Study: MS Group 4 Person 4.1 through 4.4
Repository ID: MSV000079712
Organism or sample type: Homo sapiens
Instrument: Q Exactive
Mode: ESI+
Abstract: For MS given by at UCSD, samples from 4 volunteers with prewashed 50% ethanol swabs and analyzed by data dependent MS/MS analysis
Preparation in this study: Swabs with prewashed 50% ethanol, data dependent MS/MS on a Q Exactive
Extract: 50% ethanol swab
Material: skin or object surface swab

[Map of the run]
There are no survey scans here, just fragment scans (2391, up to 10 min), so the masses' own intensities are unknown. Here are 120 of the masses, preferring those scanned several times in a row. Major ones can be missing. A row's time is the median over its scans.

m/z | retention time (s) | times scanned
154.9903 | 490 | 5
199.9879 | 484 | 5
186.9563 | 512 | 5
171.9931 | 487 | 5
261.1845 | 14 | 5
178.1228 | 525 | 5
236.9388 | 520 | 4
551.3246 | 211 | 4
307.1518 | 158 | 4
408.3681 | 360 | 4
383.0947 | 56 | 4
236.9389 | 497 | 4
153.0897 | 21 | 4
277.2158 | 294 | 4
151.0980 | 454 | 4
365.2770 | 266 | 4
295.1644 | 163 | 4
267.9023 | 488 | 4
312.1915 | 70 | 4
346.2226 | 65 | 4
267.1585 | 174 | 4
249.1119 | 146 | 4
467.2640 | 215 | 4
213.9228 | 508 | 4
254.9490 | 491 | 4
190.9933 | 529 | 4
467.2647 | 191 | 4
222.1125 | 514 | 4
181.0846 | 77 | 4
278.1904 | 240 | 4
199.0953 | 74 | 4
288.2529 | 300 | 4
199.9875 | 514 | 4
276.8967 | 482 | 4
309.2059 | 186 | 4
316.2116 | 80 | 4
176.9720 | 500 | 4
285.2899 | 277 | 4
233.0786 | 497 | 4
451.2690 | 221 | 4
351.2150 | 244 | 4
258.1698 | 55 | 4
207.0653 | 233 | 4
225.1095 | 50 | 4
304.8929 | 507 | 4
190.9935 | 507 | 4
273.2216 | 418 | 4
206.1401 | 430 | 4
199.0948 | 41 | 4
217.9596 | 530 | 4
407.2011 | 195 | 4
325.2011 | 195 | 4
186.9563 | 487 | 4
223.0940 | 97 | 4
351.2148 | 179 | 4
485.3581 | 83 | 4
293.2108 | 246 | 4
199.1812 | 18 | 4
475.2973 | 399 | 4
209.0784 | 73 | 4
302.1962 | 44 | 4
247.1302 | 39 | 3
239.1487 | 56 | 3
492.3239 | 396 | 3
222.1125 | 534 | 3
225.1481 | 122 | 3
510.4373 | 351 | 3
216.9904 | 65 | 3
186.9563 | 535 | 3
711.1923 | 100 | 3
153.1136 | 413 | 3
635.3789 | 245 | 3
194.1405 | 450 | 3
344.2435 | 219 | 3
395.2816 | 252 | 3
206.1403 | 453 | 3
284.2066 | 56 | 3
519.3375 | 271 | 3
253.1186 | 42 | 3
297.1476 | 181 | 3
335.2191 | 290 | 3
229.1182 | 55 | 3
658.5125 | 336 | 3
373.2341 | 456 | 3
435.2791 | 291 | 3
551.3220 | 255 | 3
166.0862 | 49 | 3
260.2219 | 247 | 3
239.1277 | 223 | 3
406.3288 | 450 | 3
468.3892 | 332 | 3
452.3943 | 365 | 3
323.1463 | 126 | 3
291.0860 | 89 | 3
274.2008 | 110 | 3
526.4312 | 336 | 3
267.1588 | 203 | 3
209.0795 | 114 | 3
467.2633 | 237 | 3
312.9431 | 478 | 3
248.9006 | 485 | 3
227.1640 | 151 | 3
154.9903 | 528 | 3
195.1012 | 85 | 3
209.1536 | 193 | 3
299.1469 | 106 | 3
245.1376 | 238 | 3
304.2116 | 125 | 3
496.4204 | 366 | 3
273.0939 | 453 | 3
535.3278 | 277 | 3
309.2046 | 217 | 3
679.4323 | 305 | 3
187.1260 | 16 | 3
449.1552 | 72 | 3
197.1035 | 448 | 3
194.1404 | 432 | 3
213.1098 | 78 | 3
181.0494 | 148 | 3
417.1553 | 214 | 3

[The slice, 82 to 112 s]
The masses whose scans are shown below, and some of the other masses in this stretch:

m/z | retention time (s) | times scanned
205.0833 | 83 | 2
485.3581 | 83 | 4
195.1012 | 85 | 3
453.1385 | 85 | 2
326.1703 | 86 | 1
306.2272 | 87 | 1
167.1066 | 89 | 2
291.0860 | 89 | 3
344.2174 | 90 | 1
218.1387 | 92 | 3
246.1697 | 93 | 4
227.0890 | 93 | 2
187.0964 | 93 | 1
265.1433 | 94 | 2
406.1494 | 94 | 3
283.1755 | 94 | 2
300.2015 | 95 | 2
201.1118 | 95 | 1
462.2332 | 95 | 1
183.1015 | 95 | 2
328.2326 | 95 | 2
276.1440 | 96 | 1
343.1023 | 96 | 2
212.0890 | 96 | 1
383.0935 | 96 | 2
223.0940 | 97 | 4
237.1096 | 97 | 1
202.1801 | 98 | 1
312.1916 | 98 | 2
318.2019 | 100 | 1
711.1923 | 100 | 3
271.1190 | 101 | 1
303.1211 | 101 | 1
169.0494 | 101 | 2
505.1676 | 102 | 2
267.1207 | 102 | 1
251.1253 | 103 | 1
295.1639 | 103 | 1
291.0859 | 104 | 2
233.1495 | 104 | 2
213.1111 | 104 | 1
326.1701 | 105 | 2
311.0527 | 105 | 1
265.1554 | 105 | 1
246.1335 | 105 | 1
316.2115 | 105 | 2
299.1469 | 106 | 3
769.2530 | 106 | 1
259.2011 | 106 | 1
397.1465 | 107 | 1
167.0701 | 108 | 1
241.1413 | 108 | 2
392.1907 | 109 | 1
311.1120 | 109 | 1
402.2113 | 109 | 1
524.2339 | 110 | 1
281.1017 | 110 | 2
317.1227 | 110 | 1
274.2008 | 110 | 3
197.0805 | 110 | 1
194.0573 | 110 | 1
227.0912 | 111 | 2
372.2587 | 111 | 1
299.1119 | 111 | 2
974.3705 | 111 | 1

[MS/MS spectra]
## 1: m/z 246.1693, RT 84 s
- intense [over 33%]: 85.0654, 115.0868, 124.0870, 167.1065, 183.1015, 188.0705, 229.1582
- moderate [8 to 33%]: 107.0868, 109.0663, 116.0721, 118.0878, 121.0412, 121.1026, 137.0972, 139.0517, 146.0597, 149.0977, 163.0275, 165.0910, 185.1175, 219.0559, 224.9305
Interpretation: Ion formula C12H24NO4+; adduct and structure open. A better scan would help confirm this.

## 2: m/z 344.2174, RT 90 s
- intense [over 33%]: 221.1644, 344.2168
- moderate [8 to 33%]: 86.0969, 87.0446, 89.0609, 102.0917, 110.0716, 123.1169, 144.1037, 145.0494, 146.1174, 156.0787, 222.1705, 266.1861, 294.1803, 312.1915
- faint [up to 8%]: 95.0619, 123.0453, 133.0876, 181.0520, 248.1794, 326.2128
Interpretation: Neutral losses: CH4O to 312.1915. Tentative formulas, best first: C16H30N3O5+ 0.76. If right, neutral C16H29N3O5, [M+H]+. Assuming C16H30N3O5+: peaks explained: 312.1915 C15H26N3O4+, 294.1803 C15H24N3O3+, 266.1861 C14H24N3O2+, 221.1644 C13H21N2O+, 146.1174 C7H16NO2+, 145.0494 C6H9O4+, 123.1169 C9H15+, 110.0716 C5H8N3+, 102.0917 C5H12NO+, 87.0446 C4H7O2+, 86.0969 C5H12N+.

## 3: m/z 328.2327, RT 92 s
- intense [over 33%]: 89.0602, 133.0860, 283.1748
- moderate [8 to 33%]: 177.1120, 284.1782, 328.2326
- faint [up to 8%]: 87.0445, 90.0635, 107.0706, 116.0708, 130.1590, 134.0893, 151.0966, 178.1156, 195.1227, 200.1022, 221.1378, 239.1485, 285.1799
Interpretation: Tentatively CCOCCOCCOCCOCCOCCOCCO (C14H30O7, [M+NH4]+). Confidence 0.62.
Structure candidates for C14H30O7 [M+NH4]+, most likely first: CCOCCOCCOCCOCCOCCOCCO, p=0.62; none of these, p=0.38
Peak assignments: 328.2326 precursor; 283.1748 C12H27O7+ (C2H7N lost); 239.1485 C10H23O6+ (C4H11NO lost); 195.1227 C8H19O5+; 177.1120 C8H17O4+; 133.0860 C6H13O3+; 89.0602 C4H9O2+

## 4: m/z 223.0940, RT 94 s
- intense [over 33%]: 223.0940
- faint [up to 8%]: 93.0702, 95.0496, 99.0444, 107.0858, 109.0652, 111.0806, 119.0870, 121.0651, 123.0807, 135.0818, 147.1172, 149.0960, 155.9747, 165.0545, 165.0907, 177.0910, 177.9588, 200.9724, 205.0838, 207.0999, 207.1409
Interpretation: Best ion formula, uncertain: C10H16NaO4+.

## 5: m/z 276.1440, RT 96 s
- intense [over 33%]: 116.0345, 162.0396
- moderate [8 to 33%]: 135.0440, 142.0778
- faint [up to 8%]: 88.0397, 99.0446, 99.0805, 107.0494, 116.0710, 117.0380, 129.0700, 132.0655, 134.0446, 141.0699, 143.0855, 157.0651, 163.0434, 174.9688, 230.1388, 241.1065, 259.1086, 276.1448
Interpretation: Best ion formula, uncertain: C12H22NO6+. Confidence 0.69.
Peak assignments: 276.1448 precursor; 230.1388 C11H20NO4+ (CH2O2 lost); 162.0396 C5H8NO5+; 135.0440 C8H7O2+; 132.0655 C5H10NO3+; 116.0345 C4H6NO3+; 88.0397 C3H6NO2+

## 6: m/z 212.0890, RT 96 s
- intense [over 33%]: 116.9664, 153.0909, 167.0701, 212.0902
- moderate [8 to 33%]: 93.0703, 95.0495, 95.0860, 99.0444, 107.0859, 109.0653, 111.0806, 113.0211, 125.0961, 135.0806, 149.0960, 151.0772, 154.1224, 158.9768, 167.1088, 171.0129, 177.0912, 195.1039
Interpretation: Best ion formula, uncertain: C8H15NNaO4+. Some main peaks are unassigned, so the spectrum may be mixed.

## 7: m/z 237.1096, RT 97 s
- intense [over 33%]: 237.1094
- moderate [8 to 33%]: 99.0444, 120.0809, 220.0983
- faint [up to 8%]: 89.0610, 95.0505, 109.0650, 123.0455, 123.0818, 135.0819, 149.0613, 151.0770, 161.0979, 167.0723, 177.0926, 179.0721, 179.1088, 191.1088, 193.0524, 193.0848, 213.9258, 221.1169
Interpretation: Fragments with one fitting formula: 120.0809 C8H10N+, 109.0650 C7H9O+, 99.0444 C5H7O2+. Possible markers: 120.0809 (phenylalanine immonium).

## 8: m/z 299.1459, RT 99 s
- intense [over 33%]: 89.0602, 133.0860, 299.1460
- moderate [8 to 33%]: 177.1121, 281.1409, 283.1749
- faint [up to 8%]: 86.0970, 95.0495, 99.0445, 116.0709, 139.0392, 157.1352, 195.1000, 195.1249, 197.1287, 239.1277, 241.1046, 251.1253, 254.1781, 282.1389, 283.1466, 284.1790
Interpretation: Fragments with one fitting formula: 133.0860 C6H13O3+, 116.0709 C5H10NO2+, 99.0445 C5H7O2+, 89.0602 C4H9O2+, 86.0970 C5H12N+. Possible markers: 133.0860 (polyethylene glycol unit), 89.0602 (polyethylene glycol unit).

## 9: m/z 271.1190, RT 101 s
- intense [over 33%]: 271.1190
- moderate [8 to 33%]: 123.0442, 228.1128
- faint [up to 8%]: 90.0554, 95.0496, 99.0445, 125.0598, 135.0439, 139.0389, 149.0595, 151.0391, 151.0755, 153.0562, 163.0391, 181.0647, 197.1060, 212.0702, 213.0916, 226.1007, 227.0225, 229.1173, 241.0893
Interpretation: Neutral losses: HNCO to 228.1128. Fragments with one fitting formula: 139.0389 C7H7O3+, 125.0598 C7H9O2+, 123.0442 C7H7O2+, 99.0445 C5H7O2+, 95.0496 C6H7O+, 90.0554 C3H8NO2+. Tentative formulas, best first: C14H15N4O2+ 0.13.

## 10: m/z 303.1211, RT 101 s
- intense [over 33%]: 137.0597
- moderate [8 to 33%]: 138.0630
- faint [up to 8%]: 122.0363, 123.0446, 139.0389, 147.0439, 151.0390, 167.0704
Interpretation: Ion C17H19O5+, likely [M+H]+ of C17H18O5; structure open. Confidence 0.98.
Peak assignments: 137.0597 C8H9O2+

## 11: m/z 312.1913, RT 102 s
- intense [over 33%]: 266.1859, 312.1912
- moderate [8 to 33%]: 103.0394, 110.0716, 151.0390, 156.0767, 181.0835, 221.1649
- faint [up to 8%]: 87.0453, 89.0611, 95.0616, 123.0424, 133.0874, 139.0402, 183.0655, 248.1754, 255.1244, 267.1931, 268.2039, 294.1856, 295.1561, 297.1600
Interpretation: Ion C15H26N3O4+, likely [M+H]+ of C15H25N3O4; structure open. Confidence 0.87. Class: Carboxylic acids and derivatives.
Peak assignments: 312.1912 precursor; 266.1859 C14H24N3O2+ (CH2O2 lost); 248.1754 C14H22N3O+ (CH2O2 + H2O lost); 221.1649 C13H21N2O+ (C2H5NO3 lost); 183.0655 C9H11O4+; 156.0767 C6H10N3O2+; 151.0390 C8H7O3+; 123.0424 C5H5N3O+•; 110.0716 C5H8N3+; 103.0394 C4H7O3+

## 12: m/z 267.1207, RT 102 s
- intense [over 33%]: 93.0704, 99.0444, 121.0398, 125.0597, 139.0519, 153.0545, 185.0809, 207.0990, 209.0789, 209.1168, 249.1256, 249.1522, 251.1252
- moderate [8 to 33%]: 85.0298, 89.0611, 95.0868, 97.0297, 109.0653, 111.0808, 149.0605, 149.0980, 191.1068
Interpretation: Neutral losses: C2H4O2 to 207.0990. Fragments with one fitting formula: 125.0597 C7H9O2+, 111.0808 C7H11O+, 109.0653 C7H9O+, 99.0444 C5H7O2+, 93.0704 C7H9+.

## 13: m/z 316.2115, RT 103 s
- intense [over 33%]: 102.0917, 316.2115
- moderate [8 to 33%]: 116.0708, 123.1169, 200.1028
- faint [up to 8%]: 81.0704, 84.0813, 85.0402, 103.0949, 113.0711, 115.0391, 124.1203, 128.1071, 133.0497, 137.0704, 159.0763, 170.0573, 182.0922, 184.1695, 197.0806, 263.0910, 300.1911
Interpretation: Ion C16H30NO5+, likely [M+H]+ of C16H29NO5; structure open. Confidence 0.85.
Structure candidates for C16H29NO5 [M+H]+, most likely first: COC(=O)CCC(=O)OCCN1C(C)(C)CC(O)CC1(C)C, p=0.13; none of these, p=0.87
Peak assignments: 316.2115 precursor; 123.1169 C9H15+; 116.0708 C5H10NO2+; 115.0391 C5H7O3+; 102.0917 C5H12NO+; 81.0704 C6H9+

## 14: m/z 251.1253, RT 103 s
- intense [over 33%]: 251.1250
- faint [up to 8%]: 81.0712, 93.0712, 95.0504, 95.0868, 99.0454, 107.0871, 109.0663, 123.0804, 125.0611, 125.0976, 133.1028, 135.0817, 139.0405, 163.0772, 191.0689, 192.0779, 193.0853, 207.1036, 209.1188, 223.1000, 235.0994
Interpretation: Best ion formula, uncertain: C12H20NaO4+. A better scan would help confirm this.

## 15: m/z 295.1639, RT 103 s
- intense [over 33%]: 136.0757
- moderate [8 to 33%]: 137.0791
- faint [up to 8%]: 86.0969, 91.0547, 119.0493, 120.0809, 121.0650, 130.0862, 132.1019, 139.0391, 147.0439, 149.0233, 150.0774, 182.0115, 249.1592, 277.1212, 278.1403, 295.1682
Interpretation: Comes out with scan 11, and together they fit one molecule, C15H25N3O4, as [M+H]+ there and [M+H-NH3]+ here. Without that clue: Neutral formula C15H22N2O4 ([M+H]+); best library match H-Tyr-Leu-OH, SMILES CC(C)CC(NC(=O)C(N)Cc1ccc(O)cc1)C(=O)O. The spectrum does not separate it from H-Tyr-Ile-OH (CCC(C)C(NC(=O)C(N)Cc1ccc(O)cc1)C(=O)O).
Peak assignments: 295.1682 precursor; 249.1592 C14H21N2O2+ (CH2O2 lost); 147.0439 C9H7O2+; 136.0757 C8H10NO+; 132.1019 C6H14NO2+; 130.0862 C6H12NO2+; 121.0650 C8H9O+; 119.0493 C8H7O+; 91.0547 C7H7+; 86.0969 C5H12N+

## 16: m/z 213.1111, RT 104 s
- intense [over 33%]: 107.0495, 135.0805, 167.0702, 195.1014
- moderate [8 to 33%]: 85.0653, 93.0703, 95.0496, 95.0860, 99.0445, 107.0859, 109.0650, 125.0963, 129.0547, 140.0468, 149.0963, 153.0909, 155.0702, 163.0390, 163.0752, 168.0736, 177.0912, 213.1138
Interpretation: Ion C11H17O4+, likely [M+H]+ of C11H16O4; structure open. Confidence 0.96.
Peak assignments: 213.1138 precursor; 195.1014 C11H15O3+ (H2O lost); 177.0912 C11H13O2+ (2 H2O lost); 167.0702 C9H11O3+ (C2H6O lost); 163.0752 C10H11O2+; 155.0702 C8H11O3+ (C3H6O lost); 153.0909 C9H13O2+ (C2H4O2 lost); 149.0963 C10H13O+ (CH2O2 + H2O lost); 140.0468 C7H8O3+•; 135.0805 C9H11O+ (C2H6O3 lost); 129.0547 C6H9O3+ (C5H8O lost); 125.0963 C8H13O+ (C3H4O3 lost); 109.0650 C7H9O+; 107.0859 C8H11+; 107.0495 C7H7O+; 99.0445 C5H7O2+; 95.0860 C7H11+; 95.0496 C6H7O+; 93.0703 C7H9+; 85.0653 C5H9O+

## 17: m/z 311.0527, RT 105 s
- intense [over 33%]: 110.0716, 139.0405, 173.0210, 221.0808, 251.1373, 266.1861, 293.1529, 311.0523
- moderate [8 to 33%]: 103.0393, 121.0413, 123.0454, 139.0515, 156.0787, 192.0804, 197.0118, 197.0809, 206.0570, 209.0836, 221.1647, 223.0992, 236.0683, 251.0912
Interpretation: Ion formula C15H12NaO6+; adduct and structure open. Another ion of the same compound would help confirm this.

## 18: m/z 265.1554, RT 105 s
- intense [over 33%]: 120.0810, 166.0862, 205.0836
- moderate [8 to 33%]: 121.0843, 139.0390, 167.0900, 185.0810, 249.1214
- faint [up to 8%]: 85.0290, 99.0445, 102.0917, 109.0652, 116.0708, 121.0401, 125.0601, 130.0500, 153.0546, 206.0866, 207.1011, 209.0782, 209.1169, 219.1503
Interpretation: Ion C14H21N2O3+, likely [M+H]+ of C14H20N2O3; structure open. Confidence 0.79. Class: Carboxylic acids and derivatives.
Structure candidates for C14H20N2O3 [M+H]+, most likely first: Valylphenylalanine, CC(C)C(N)C(=O)NC(Cc1ccccc1)C(=O)O, p=0.11; none of these, p=0.89
Peak assignments: 219.1503 C13H19N2O+ (CH2O2 lost); 209.1169 C12H17O3+ (C2H4N2 lost); 207.1011 C12H15O3+ (C2H6N2 lost); 166.0862 C9H12NO2+ (C5H9NO lost); 153.0546 C8H9O3+; 139.0390 C7H7O3+; 130.0500 C5H8NO3+; 125.0601 C7H9O2+; 121.0401 C6H5N2O+; 120.0810 C8H10N+; 116.0708 C5H10NO2+; 109.0652 C7H9O+; 102.0917 C5H12NO+; 99.0445 C5H7O2+; 85.0290 C4H5O2+

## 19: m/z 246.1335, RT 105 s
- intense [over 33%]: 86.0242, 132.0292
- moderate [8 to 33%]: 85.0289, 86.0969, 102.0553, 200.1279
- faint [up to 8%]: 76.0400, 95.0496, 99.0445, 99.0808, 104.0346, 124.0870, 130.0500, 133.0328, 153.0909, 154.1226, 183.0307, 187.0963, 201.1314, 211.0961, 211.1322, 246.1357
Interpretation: Ion C11H20NO5+, likely [M+H]+ of C11H19NO5; structure open. Confidence 0.97.
Structure candidates for C11H19NO5 [M+H]+, most likely first: CCCCCC(=O)CC(NCC(=O)O)C(=O)O (in silico), p=0.20; none of these, p=0.80
Peak assignments: 246.1357 precursor; 200.1279 C10H18NO3+ (CH2O2 lost); 187.0963 C9H15O4+ (C2H5NO lost); 153.0909 C9H13O2+ (C2H7NO3 lost); 132.0292 C4H6NO4+; 104.0346 C3H6NO3+; 102.0553 C4H8NO2+; 99.0808 C6H11O+; 95.0496 C6H7O+; 86.0969 C5H12N+; 86.0242 C3H4NO2+; 85.0289 C4H5O2+

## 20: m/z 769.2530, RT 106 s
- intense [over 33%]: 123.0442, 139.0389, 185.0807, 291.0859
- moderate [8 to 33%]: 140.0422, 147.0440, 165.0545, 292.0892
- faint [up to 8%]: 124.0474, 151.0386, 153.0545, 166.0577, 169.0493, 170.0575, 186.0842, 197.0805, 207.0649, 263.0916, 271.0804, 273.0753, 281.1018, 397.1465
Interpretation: Best ion formula, uncertain: C35H45O19+. Confidence 0.67.
Peak assignments: 291.0859 C15H15O6+; 207.0649 C11H11O4+; 185.0807 C9H13O4+; 165.0545 C9H9O3+; 153.0545 C8H9O3+; 147.0440 C9H7O2+; 139.0389 C7H7O3+; 123.0442 C7H7O2+

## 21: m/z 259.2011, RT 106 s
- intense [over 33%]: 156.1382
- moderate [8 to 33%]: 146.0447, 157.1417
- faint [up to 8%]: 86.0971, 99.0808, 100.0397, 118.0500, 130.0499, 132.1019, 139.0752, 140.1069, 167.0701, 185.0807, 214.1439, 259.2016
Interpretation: Best ion formula, uncertain: C13H27N2O3+. Confidence 0.54.
Structure candidates for C13H26N2O3 [M+H]+, most likely first: 2-[3-(hexanoylamino)propyl-dimethylazaniumyl]acetate, CCCCCC(=O)NCCC[N+](C)(C)CC(=O)[O-], p=0.44; none of these, p=0.56
Peak assignments: 259.2016 precursor; 156.1382 C9H18NO+; 100.0397 C4H6NO2+

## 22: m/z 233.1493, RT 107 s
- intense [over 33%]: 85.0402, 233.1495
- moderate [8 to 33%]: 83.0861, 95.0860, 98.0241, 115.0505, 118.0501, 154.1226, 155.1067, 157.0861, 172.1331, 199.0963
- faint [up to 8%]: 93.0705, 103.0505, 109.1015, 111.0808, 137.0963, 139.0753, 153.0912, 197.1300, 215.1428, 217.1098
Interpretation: Ion C10H21N2O4+, likely [M+H]+ of C10H20N2O4; structure open. Confidence 0.80.
Peak assignments: 233.1495 precursor; 172.1331 C9H18NO2+ (CH3NO2 lost); 157.0861 C8H13O3+ (C2H8N2O lost); 155.1067 C9H15O2+ (CH6N2O2 lost); 154.1226 C9H16NO+ (CH5NO3 lost); 153.0912 C9H13O2+; 139.0753 C8H11O2+; 137.0963 C9H13O+; 118.0501 C4H8NO3+; 115.0505 C4H7N2O2+; 111.0808 C7H11O+; 109.1015 C8H13+; 103.0505 C3H7N2O2+; 98.0241 C4H4NO2+; 95.0860 C7H11+; 93.0705 C7H9+; 85.0402 C3H5N2O+; 83.0861 C6H11+

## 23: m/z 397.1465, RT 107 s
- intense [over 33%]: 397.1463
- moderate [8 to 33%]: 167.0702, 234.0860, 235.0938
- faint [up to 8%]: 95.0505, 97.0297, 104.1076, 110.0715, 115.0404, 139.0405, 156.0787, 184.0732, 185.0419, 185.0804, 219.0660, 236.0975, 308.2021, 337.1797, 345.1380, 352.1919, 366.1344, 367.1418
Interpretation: Ion C17H26NaO9+, likely [M+Na]+ of C17H26O9; structure open. Confidence 0.76.
Structure candidates for C17H26O9 [M+Na]+, most likely first: Dihydrosyringin, COc1cc(CCCO)cc(OC)c1OC1OC(CO)C(O)C(O)C1O, p=0.25; none of these, p=0.75
Peak assignments: 397.1463 precursor; 235.0938 C11H16NaO4+; 234.0860 C11H15NaO4+•; 185.0804 C9H13O4+; 185.0419 C6H10NaO5+; 167.0702 C9H11O3+

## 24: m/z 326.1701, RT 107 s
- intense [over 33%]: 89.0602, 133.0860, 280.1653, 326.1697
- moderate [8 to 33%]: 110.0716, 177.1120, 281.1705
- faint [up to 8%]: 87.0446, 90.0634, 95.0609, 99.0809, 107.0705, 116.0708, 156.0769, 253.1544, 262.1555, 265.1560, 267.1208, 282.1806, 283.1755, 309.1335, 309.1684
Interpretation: Ion C15H24N3O5+, likely [M+H]+ of C15H23N3O5; structure open. Confidence 0.78.
Structure candidates for C15H23N3O5 [M+H]+, most likely first: O=C(O)CCCCCCCC(=O)NC(Cc1cnc[nH]1)C(=O)O (in silico), p=0.13; none of these, p=0.87
Peak assignments: 326.1697 precursor; 280.1653 C14H22N3O3+ (CH2O2 lost); 265.1560 C14H21N2O3+ (CH3NO2 lost); 262.1555 C14H20N3O2+ (CH2O2 + H2O lost); 177.1120 C8H17O4+; 156.0769 C6H10N3O2+; 133.0860 C6H13O3+; 116.0708 C5H10NO2+; 110.0716 C5H8N3+; 89.0602 C4H9O2+

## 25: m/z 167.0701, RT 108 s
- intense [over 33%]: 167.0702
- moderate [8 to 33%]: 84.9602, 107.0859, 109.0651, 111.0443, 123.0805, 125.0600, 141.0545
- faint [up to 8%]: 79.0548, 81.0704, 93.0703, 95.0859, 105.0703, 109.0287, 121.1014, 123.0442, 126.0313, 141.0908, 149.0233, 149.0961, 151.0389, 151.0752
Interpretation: Formula only (level 4): ion C9H11O3+; adduct uncertain.
Peak assignments: 167.0702 precursor; 151.0389 C8H7O3+ (CH4 lost); 141.0545 C7H9O3+ (C2H2 lost); 126.0313 C6H6O3+•; 125.0600 C7H9O2+ (C2H2O lost); 123.0805 C8H11O+ (CO2 lost); 123.0442 C7H7O2+ (C2H4O lost); 111.0443 C6H7O2+ (C3H4O lost); 109.0651 C7H9O+ (C2H2O2 lost); 109.0287 C6H5O2+ (C3H6O lost); 105.0703 C8H9+ (CH2O3 lost); 95.0859 C7H11+ (C2O3 lost); 93.0703 C7H9+ (C2H2O3 lost); 81.0704 C6H9+ (C3H2O3 lost); 79.0548 C6H7+ (C3H4O3 lost)

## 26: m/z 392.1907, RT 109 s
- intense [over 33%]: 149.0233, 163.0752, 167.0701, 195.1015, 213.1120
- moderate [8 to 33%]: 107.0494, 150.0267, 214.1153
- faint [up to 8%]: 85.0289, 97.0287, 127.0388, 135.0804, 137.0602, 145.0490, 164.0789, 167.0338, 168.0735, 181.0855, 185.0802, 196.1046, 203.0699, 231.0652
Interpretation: Appears at about the same time as scan 23, and together they fit one molecule, C17H26O9, as [M+Na]+ there and [M+NH4]+ here. [M+NH4]+ of C17H26O9; a weak lead is Dihydrosyringin, COc1cc(CCCO)cc(OC)c1OC1OC(CO)C(O)C(O)C1O or something close to it. Confidence 0.62.
Peak assignments: 213.1120 C11H17O4+; 195.1015 C11H15O3+; 167.0701 C9H11O3+; 167.0338 C8H7O4+; 163.0752 C10H11O2+; 149.0233 C8H5O3+; 135.0804 C9H11O+; 107.0494 C7H7O+; 85.0289 C4H5O2+

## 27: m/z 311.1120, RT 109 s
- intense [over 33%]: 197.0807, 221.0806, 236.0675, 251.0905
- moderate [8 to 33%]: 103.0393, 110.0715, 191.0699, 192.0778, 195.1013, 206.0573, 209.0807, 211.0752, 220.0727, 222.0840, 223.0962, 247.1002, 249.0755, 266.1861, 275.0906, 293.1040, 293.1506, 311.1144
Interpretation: Ion formula C15H19O7+; adduct and structure open. Confidence 0.99.
Peak assignments: 311.1144 precursor; 275.0906 C15H15O5+ (2 H2O lost); 249.0755 C13H13O5+ (C2H6O2 lost); 236.0675 C12H12O5+•; 223.0962 C12H15O4+ (C3H4O3 lost); 221.0806 C12H13O4+ (C3H6O3 lost); 211.0752 C14H11O2+; 209.0807 C11H13O4+; 206.0573 C11H10O4+•; 197.0807 C10H13O4+; 195.1013 C11H15O3+; 192.0778 C11H12O3+•; 191.0699 C11H11O3+; 103.0393 C4H7O3+

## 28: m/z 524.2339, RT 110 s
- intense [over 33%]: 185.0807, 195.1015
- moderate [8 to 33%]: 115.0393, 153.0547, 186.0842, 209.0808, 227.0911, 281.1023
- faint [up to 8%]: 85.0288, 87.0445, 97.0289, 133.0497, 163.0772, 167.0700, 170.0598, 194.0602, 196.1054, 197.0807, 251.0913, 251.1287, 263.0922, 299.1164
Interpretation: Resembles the [M+NH4]+ spectrum of Kelampayoside A (COc1cc(OC2OC(COC3OCC(O)(CO)C3O)C(O)C(O)C2O)cc(OC)c1OC, m/z 496.2025); the precursor differs by +C2H4. So [M+NH4]+ of C22H34O13. The scaffold is a hypothesis.
Peak assignments: 281.1023 C14H17O6+; 263.0922 C14H15O5+; 251.0913 C13H15O5+; 227.0911 C11H15O5+; 209.0808 C11H13O4+; 197.0807 C10H13O4+; 195.1015 C11H15O3+; 194.0602 C13H8NO+; 185.0807 C9H13O4+; 170.0598 C11H8NO+; 167.0700 C9H11O3+; 153.0547 C8H9O3+; 133.0497 C5H9O4+; 115.0393 C5H7O3+; 97.0289 C5H5O2+; 87.0445 C4H7O2+; 85.0288 C4H5O2+

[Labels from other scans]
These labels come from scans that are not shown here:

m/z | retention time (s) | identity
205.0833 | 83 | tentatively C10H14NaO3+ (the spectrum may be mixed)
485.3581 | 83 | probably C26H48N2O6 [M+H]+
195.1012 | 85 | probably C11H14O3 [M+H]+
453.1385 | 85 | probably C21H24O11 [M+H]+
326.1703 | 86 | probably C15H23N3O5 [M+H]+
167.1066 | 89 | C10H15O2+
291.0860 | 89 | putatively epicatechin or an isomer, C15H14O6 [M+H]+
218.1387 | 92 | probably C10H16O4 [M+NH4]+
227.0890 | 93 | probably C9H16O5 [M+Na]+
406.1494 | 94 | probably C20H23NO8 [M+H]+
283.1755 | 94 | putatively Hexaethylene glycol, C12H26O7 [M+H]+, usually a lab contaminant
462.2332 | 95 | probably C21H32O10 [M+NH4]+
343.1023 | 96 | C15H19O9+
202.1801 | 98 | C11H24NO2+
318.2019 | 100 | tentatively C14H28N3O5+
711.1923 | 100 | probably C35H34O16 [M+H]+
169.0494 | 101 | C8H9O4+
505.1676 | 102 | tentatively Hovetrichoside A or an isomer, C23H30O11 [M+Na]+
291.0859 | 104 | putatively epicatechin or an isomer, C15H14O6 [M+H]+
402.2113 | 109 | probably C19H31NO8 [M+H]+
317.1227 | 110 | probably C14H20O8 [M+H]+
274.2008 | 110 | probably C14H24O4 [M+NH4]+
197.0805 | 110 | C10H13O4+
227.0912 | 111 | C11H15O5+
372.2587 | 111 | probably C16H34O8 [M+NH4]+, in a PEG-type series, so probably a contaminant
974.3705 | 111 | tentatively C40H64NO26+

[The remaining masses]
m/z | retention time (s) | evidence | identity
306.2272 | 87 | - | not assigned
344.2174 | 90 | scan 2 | not assigned
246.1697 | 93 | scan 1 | probably C12H24NO4+
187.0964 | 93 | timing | probably [M+H-H2O]+ of the molecule that gives 227.0890 (C9H16O5)
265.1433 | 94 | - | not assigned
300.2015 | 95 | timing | probably [M+NH4]+ of the molecule that gives 283.1755 (putatively Hexaethylene glycol), usually a lab contaminant
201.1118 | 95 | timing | probably [M+H]+ of the molecule that gives 218.1387 (C10H16O4)
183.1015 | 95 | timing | probably [M+H-H2O]+ of the molecule that gives 218.1387 (C10H16O4)
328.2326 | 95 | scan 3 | tentatively CCOCCOCCOCCOCCOCCOCCO, C14H30O7 [M+NH4]+, usually a lab contaminant
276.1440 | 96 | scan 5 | tentatively C12H22NO6+
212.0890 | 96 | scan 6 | tentatively C8H15NNaO4+ (the spectrum may be mixed)
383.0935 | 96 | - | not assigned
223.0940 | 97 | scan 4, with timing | probably [M+Na]+ of the molecule that gives 218.1387 (C10H16O4)
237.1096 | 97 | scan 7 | not assigned
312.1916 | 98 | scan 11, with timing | probably [M+NH4]+ of the molecule that gives 295.1639 (putatively H-Tyr-Leu-OH or an isomer)
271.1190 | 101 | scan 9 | not assigned
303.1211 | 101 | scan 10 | probably C17H18O5 [M+H]+
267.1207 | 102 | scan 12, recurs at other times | not assigned (perhaps background, or a peak's tail)
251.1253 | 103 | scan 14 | tentatively C12H20NaO4+
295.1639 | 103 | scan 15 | putatively H-Tyr-Leu-OH or an isomer, C15H22N2O4 [M+H]+
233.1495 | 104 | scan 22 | probably C10H20N2O4 [M+H]+
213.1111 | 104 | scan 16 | probably C11H16O4 [M+H]+
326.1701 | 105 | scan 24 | probably C15H23N3O5 [M+H]+
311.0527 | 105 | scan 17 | probably C15H12NaO6+
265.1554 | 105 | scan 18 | probably C14H20N2O3 [M+H]+
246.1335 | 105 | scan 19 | probably C11H19NO5 [M+H]+
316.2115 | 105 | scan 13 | probably C16H29NO5 [M+H]+
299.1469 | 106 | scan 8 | not assigned
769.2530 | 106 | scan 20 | tentatively C35H45O19+
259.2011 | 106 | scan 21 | tentatively C13H27N2O3+
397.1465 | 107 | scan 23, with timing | probably [M+Na]+ of the molecule that gives 392.1907 (tentatively Dihydrosyringin or an isomer)
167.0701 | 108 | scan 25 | C9H11O3+
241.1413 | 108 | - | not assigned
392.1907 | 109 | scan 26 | tentatively Dihydrosyringin or an isomer, C17H26O9 [M+NH4]+
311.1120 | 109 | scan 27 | C15H19O7+
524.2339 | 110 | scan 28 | probably C22H34O13 [M+NH4]+
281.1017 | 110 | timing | probably [M+H-2H2O]+ of the molecule that gives 317.1227 (C14H20O8)
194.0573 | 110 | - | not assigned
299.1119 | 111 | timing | probably [M+H-H2O]+ of the molecule that gives 317.1227 (C14H20O8)

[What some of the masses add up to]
- At 92 s, 4 masses probably come from one molecule, C10H16O4: 218.1387 [M+NH4]+, 201.1118 [M+H]+, 223.0940 [M+Na]+ and 183.1015 [M+H-H2O]+.
- At 93 s, 2 masses probably come from one molecule, C9H16O5: 227.0890 [M+Na]+ and 187.0964 [M+H-H2O]+.
- At 94 s, 2 masses probably come from one molecule, putatively Hexaethylene glycol (C12H26O7), usually a lab contaminant: 283.1755 [M+H]+ and 300.2015 [M+NH4]+.
- At 103 s, 2 masses probably come from one molecule, putatively H-Tyr-Leu-OH or an isomer (C15H22N2O4): 295.1639 [M+H]+ and 312.1916 [M+NH4]+.
- At 109 s, 2 masses probably come from one molecule, tentatively Dihydrosyringin or an isomer (C17H26O9): 392.1907 [M+NH4]+ and 397.1465 [M+Na]+.
- At 110 s, 3 masses probably come from one molecule, C14H20O8: 317.1227 [M+H]+, 299.1119 [M+H-H2O]+ and 281.1017 [M+H-2H2O]+.